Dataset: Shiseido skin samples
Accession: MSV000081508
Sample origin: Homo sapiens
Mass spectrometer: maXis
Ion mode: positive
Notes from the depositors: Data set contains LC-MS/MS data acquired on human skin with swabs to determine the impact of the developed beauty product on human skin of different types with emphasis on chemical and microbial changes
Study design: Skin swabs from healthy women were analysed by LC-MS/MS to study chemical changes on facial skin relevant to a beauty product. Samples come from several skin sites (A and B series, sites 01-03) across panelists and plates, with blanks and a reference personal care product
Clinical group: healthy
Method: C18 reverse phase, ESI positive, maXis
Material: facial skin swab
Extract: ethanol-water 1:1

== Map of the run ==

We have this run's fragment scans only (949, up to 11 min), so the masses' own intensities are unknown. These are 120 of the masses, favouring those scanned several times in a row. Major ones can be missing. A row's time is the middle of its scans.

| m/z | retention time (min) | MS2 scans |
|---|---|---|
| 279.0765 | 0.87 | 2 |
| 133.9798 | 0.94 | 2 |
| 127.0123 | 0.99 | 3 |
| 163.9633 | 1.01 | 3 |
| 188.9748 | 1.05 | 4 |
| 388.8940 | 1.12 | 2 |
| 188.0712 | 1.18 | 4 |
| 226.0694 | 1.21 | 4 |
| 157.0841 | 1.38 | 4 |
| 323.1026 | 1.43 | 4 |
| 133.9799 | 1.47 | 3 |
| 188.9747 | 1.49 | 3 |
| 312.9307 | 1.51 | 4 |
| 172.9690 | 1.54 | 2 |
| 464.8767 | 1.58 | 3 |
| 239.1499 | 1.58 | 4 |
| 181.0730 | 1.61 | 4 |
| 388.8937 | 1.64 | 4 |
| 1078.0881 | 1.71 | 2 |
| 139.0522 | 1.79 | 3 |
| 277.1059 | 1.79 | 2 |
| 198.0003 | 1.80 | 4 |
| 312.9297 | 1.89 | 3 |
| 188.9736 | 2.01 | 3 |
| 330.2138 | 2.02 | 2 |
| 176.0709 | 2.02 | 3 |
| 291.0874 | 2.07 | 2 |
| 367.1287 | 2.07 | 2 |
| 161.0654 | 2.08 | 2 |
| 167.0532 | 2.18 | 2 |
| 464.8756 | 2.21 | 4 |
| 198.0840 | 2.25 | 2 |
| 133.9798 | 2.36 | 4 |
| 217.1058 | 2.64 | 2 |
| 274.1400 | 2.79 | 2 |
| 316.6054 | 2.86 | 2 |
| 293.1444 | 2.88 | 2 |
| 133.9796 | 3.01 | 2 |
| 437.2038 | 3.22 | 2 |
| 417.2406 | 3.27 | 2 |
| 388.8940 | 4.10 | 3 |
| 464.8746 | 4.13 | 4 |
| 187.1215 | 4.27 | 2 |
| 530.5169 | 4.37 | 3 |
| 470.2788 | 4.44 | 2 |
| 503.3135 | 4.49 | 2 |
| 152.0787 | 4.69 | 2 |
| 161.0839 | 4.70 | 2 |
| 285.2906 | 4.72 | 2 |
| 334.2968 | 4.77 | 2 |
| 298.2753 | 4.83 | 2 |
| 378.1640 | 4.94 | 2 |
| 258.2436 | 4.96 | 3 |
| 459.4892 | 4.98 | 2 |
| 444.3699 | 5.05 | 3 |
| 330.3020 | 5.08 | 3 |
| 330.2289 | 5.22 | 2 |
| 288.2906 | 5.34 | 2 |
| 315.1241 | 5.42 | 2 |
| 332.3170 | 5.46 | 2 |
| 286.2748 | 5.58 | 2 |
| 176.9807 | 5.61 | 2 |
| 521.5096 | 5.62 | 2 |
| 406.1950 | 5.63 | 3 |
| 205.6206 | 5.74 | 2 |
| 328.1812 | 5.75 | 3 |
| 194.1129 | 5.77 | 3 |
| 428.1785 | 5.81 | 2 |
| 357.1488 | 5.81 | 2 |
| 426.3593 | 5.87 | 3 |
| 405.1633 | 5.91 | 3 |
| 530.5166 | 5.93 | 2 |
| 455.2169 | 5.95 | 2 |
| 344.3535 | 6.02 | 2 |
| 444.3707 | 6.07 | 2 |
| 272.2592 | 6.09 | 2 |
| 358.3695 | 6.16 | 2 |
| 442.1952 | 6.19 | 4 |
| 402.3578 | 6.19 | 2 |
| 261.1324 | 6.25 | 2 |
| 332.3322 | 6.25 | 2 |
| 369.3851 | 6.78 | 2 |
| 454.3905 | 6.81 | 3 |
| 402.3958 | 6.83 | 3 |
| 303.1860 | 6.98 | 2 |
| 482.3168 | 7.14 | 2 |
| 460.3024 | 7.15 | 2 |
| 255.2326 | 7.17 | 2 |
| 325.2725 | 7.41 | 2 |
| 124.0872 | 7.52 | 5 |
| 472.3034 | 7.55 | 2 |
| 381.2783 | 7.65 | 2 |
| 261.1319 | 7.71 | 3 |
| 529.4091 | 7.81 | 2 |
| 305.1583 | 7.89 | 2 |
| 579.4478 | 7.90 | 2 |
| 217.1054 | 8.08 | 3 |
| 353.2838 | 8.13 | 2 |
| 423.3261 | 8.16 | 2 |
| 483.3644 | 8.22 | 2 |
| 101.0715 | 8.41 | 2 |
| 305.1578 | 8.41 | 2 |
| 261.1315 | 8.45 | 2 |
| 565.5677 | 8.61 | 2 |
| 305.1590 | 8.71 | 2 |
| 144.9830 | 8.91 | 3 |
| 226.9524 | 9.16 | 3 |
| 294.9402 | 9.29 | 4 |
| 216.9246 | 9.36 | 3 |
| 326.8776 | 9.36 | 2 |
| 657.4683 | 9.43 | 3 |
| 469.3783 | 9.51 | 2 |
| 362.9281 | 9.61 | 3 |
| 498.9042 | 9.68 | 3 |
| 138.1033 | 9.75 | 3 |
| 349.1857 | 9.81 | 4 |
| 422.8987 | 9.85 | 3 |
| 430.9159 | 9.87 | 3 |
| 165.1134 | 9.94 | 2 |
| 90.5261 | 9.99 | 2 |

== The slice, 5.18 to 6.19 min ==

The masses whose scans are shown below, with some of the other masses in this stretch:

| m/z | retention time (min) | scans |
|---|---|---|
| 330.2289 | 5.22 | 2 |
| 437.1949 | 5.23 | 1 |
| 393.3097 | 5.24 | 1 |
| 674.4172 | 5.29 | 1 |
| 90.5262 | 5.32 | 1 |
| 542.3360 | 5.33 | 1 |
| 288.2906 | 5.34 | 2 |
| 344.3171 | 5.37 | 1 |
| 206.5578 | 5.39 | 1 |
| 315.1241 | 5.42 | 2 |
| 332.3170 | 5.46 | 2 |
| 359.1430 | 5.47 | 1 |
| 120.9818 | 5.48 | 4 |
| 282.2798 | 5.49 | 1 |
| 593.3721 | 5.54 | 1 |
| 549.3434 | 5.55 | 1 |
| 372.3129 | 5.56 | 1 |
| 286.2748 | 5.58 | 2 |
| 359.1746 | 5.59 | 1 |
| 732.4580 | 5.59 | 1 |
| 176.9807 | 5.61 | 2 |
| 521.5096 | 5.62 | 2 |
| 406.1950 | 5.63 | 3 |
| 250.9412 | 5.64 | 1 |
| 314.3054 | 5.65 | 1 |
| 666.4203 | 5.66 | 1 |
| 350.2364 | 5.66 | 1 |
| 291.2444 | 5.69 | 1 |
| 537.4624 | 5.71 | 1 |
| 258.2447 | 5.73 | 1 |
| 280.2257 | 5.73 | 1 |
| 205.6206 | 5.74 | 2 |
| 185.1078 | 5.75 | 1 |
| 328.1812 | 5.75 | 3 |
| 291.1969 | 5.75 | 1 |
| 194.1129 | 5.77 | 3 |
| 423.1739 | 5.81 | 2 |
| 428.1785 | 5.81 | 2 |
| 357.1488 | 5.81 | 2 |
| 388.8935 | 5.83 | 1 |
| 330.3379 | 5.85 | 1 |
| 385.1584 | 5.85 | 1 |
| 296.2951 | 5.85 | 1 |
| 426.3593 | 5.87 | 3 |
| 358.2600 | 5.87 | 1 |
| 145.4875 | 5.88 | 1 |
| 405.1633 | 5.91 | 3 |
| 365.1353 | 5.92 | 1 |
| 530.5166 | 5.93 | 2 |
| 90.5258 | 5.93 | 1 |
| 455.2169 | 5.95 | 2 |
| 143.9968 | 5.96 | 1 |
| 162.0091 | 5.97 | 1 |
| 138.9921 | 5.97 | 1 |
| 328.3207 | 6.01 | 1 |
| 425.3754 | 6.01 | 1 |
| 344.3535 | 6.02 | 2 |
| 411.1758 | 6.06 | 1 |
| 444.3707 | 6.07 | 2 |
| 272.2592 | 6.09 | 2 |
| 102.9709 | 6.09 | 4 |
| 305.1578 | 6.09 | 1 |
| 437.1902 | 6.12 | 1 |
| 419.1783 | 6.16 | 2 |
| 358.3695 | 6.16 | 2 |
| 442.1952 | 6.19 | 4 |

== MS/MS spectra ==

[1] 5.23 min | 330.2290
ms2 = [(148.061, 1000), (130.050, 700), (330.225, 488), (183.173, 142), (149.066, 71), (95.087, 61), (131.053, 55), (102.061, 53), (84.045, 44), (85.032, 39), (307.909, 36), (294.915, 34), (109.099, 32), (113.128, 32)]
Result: [M+H]+ of C17H31NO5; probably glutamate dodecanoic acid, CCCCCCCCCCCC(=O)NC(CCC(=O)O)C(=O)O or a near isomer. Estimated probability 0.85. Likely class: Carboxylic acids and derivatives.
Peaks: 330.225: C17H32NO5+ (precursor); 183.173: C12H23O+; 148.061: C5H10NO4+; 130.050: C5H8NO3+; 95.087: C7H11+; 84.045: C4H6NO+

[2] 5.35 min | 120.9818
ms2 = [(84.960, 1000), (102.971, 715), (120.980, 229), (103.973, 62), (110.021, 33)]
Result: Reads as inorganic or metal-containing ion. This scan alone may not settle the call. Estimated probability 0.77.

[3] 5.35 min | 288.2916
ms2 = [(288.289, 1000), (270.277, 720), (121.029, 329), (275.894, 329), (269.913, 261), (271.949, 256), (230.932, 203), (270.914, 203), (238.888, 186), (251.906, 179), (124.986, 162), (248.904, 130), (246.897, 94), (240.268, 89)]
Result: Ion formula probably C17H38NO2+. This scan alone may not settle the call.

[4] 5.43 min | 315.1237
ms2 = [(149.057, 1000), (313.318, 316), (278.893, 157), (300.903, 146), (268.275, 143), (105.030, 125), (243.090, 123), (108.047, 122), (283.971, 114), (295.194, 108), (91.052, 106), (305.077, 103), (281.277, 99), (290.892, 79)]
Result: Ion formula probably C18H19O5+. This scan alone may not settle the call. Some main peaks are unassigned, so the spectrum may be mixed.

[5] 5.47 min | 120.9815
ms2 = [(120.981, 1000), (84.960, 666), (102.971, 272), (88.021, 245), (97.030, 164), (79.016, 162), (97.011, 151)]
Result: Reads as inorganic or metal-containing ion. This scan alone may not settle the call. Estimated probability 0.71.

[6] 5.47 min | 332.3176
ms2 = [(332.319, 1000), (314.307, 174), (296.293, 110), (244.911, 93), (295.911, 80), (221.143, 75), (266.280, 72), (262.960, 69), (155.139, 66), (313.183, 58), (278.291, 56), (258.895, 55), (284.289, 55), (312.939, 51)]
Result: Ion formula probably C19H42NO3+. This scan alone may not settle the call.

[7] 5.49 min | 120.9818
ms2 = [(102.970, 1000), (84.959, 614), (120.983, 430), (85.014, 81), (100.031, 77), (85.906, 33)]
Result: Reads as inorganic or metal-containing ion. This scan alone may not settle the call. Estimated probability 0.75.

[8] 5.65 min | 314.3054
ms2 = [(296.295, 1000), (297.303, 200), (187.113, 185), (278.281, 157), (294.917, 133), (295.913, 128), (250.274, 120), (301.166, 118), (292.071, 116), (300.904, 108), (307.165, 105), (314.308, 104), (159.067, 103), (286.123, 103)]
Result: C19H40NO2+; most likely C19H39NO2 as [M+H]+. No structure assigned.

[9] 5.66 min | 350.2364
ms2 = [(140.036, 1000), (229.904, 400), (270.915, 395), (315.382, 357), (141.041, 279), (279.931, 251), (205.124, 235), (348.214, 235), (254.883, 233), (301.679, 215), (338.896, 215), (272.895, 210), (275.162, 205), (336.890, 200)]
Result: The ion is C17H36NO4S+. This scan alone may not settle the call. Some main peaks are unassigned, so the spectrum may be mixed.

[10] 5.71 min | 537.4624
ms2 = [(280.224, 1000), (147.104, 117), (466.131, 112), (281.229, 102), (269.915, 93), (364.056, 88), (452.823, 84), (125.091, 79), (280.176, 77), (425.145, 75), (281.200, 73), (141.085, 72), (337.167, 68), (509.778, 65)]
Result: C30H62N2NaO4+; most likely C15H31NO2 as [2M+Na]+. No structure assigned. Estimated probability 0.78. Likely class: Fatty Acyls. Another ion of the same compound would help confirm this.
Peaks: 280.224: C15H31NNaO2+

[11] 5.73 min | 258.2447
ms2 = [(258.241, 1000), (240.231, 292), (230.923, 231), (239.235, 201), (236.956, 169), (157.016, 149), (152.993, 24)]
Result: Appears at about the same time as scan 10, and together they fit one molecule, C15H31NO2, as [2M+Na]+ there and [M+H]+ here. So this ion is probably C15H32NO2+.

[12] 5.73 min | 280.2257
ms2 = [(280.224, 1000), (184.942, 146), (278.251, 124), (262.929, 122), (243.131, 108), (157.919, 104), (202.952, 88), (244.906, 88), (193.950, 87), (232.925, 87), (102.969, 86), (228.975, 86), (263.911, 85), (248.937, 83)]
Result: Elutes with scan 10, and together they fit one molecule, C15H31NO2, as [2M+Na]+ there and [M+Na]+ here. So this ion is probably C15H31NNaO2+.

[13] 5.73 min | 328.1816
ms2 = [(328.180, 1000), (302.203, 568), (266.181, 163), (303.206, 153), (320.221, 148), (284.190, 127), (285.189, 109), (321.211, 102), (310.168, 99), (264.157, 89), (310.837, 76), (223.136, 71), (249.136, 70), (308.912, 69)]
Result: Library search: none. No formula scored well. Precursor loses CO2 to 284.190.

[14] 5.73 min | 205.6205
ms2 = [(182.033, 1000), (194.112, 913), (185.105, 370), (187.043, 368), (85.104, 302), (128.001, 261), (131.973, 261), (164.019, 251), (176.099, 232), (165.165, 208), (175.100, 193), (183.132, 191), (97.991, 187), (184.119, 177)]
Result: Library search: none. No formula scored well.

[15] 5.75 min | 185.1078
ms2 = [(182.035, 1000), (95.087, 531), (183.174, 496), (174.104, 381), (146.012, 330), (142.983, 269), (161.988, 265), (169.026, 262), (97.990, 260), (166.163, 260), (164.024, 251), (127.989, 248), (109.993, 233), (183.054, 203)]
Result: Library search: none. No formula scored well.

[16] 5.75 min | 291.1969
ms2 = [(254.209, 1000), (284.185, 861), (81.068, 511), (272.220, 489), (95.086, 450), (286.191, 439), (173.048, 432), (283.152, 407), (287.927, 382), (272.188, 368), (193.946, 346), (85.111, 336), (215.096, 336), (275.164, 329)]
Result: Ion formula probably C16H28NaO3+. Another ion of the same compound would help confirm this. Some main peaks are unassigned, so the spectrum may be mixed.

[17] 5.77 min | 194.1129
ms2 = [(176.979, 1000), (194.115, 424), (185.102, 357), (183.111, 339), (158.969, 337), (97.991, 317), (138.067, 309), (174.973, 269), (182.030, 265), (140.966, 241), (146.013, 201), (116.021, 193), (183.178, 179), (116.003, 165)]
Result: Reads as inorganic or metal-containing ion. This scan alone may not settle the call. Estimated probability 0.78.

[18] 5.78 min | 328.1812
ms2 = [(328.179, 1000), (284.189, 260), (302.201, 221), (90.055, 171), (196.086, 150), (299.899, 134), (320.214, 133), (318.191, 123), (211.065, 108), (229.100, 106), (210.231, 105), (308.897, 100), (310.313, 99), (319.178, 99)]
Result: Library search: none. No formula scored well. Precursor loses CO2 to 284.189.

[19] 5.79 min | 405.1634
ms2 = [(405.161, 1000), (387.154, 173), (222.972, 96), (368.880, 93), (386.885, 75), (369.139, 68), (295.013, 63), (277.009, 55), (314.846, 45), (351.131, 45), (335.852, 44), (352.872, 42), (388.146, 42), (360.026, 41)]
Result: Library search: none. No formula scored well. Precursor loses H2O to 387.154, 2 H2O to 369.139, 3 H2O to 351.131.

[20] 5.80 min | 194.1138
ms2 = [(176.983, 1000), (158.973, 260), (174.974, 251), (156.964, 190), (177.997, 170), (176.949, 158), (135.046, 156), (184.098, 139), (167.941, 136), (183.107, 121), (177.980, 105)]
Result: Reads as inorganic or metal-containing ion. Estimated probability 0.80.

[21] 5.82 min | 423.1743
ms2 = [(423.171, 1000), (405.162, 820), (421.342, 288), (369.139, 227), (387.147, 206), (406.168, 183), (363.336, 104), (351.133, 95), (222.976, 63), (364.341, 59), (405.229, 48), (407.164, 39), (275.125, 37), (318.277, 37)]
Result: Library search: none. No formula scored well. Precursor loses H2O to 405.162, 3 H2O to 369.139.

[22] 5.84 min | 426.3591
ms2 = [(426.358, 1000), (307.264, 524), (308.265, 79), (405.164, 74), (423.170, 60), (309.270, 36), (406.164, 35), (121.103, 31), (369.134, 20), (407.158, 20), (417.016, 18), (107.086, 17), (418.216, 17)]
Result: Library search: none. Ranked ion formulas (unconfirmed): C25H48NO4+ 0.14.

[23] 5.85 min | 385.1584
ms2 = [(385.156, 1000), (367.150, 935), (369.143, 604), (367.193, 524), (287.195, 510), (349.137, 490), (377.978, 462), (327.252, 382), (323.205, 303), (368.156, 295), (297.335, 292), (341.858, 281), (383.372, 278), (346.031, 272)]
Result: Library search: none. No formula scored well. Precursor loses H2O to 367.150, 2 H2O to 349.137.

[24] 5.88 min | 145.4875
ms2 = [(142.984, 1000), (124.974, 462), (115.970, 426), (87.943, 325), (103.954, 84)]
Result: Reads as inorganic or metal-containing ion. This scan alone may not settle the call. Estimated probability 0.72.

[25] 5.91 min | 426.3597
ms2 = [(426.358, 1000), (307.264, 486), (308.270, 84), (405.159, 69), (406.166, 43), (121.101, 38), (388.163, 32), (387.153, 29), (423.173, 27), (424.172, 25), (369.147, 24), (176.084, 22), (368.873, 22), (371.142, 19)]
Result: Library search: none. Ranked ion formulas (unconfirmed): C25H48NO4+ 0.12.

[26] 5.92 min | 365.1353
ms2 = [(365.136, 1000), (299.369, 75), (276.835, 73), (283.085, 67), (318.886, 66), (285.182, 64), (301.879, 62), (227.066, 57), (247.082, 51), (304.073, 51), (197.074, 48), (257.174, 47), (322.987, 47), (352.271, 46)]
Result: Ion formula probably C20H22NaO5+. Another ion of the same compound would help confirm this.

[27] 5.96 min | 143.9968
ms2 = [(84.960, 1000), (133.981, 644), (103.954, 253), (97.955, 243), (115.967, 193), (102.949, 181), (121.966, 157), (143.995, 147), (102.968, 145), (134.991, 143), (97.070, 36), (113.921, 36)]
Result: Reads as inorganic or metal-containing ion. This scan alone may not settle the call. Estimated probability 0.69.

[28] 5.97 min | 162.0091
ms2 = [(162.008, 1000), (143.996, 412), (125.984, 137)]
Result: Reads as inorganic or metal-containing ion. This scan alone may not settle the call. Estimated probability 0.77.

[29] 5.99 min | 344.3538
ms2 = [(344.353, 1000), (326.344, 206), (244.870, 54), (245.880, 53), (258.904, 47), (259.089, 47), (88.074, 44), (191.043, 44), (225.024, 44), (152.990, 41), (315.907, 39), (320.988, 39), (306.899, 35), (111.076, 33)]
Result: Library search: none. Ranked ion formulas (unconfirmed): C21H46NO2+ 0.13. Precursor loses H2O to 326.344.

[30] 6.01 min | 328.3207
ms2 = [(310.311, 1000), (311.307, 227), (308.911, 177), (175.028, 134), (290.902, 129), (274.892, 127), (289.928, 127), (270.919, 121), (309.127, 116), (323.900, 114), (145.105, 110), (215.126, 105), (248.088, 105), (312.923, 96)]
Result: Ion formula probably C20H42NO2+. Some main peaks are unassigned, so the spectrum may be mixed.

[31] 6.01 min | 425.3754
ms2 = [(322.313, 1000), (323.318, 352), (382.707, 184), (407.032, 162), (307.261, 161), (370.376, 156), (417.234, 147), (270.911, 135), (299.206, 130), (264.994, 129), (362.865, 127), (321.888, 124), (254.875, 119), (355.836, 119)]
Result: Ion formula probably C25H49N2O3+. Some main peaks are unassigned, so the spectrum may be mixed.

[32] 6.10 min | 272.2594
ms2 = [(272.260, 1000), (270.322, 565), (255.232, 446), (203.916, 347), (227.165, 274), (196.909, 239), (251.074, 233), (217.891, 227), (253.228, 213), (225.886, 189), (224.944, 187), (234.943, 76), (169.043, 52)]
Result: Ion formula probably C16H34NO2+. Some main peaks are unassigned, so the spectrum may be mixed.

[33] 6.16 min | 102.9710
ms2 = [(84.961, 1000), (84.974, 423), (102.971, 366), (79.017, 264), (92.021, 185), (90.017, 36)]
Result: Reads as inorganic or metal-containing ion. This scan alone may not settle the call. Estimated probability 0.74.

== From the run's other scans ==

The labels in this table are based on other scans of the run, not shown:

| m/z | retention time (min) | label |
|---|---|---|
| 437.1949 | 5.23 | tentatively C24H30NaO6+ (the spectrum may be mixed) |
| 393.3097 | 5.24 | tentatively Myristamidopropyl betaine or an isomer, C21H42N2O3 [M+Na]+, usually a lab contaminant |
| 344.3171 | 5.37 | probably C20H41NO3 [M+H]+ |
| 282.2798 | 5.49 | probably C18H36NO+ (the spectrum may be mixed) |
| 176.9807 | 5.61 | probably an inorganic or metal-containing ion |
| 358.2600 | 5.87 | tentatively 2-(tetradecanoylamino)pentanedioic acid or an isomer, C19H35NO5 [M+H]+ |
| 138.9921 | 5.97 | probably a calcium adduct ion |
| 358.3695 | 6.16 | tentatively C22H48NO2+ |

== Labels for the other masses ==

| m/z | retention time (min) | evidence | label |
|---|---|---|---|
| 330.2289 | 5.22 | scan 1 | likely glutamate dodecanoic acid or an isomer, C17H31NO5 [M+H]+ |
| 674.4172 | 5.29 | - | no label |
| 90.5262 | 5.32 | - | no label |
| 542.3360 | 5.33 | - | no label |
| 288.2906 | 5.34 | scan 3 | tentatively C17H38NO2+ |
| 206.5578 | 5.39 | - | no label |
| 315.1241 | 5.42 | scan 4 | tentatively C18H19O5+ (the spectrum may be mixed) |
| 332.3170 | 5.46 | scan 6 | tentatively C19H42NO3+ |
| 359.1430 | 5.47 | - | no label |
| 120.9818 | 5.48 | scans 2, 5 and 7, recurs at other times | probably an inorganic or metal-containing ion (perhaps background, or a peak's tail) |
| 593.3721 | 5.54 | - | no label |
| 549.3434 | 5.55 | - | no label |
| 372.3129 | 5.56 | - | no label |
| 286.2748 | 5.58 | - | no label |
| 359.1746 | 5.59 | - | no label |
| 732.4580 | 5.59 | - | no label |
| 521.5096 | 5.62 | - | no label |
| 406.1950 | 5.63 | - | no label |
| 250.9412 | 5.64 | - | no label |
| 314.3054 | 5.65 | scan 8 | probably C19H39NO2 [M+H]+ |
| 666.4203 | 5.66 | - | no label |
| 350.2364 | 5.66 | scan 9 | probably C17H36NO4S+ (the spectrum may be mixed) |
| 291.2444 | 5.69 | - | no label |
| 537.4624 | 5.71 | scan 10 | probably C15H31NO2 [2M+Na]+ |
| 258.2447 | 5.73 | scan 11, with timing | probably [M+H]+ of the molecule that gives 537.4624 (C15H31NO2) |
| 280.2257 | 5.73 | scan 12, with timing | probably [M+Na]+ of the molecule that gives 537.4624 (C15H31NO2) |
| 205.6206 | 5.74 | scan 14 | no label |
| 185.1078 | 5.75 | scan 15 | no label |
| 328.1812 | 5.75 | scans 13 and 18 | no label |
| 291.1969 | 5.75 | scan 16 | tentatively C16H28NaO3+ (the spectrum may be mixed) |
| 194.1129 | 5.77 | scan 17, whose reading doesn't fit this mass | no label |
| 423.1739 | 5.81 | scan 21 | no label |
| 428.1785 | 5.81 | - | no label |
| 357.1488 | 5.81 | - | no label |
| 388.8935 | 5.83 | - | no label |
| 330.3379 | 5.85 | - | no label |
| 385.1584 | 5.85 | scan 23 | no label |
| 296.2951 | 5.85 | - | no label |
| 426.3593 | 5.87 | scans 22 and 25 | no label |
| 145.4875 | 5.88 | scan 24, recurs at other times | probably an inorganic or metal-containing ion (perhaps background, or a peak's tail) |
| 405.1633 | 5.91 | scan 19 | no label |
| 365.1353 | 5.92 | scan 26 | tentatively C20H22NaO5+ |
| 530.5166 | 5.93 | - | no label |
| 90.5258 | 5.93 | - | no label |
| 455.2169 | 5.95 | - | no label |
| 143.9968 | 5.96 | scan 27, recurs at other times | probably an inorganic or metal-containing ion (perhaps background, or a peak's tail) |
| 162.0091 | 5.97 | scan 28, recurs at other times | probably an inorganic or metal-containing ion (perhaps background, or a peak's tail) |
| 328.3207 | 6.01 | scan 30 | tentatively C20H42NO2+ (the spectrum may be mixed) |
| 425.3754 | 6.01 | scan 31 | tentatively C25H49N2O3+ (the spectrum may be mixed) |
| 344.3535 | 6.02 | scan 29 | no label |
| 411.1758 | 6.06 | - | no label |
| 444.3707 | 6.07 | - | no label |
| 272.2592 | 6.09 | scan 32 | tentatively C16H34NO2+ (the spectrum may be mixed) |
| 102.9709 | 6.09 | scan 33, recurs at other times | probably an inorganic or metal-containing ion (perhaps background, or a peak's tail) |
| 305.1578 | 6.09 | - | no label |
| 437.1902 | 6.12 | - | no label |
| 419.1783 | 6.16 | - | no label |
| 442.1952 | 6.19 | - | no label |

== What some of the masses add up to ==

- At 5.71 min, 3 masses probably come from one molecule, C15H31NO2: 537.4624 [2M+Na]+, 258.2447 [M+H]+ and 280.2257 [M+Na]+.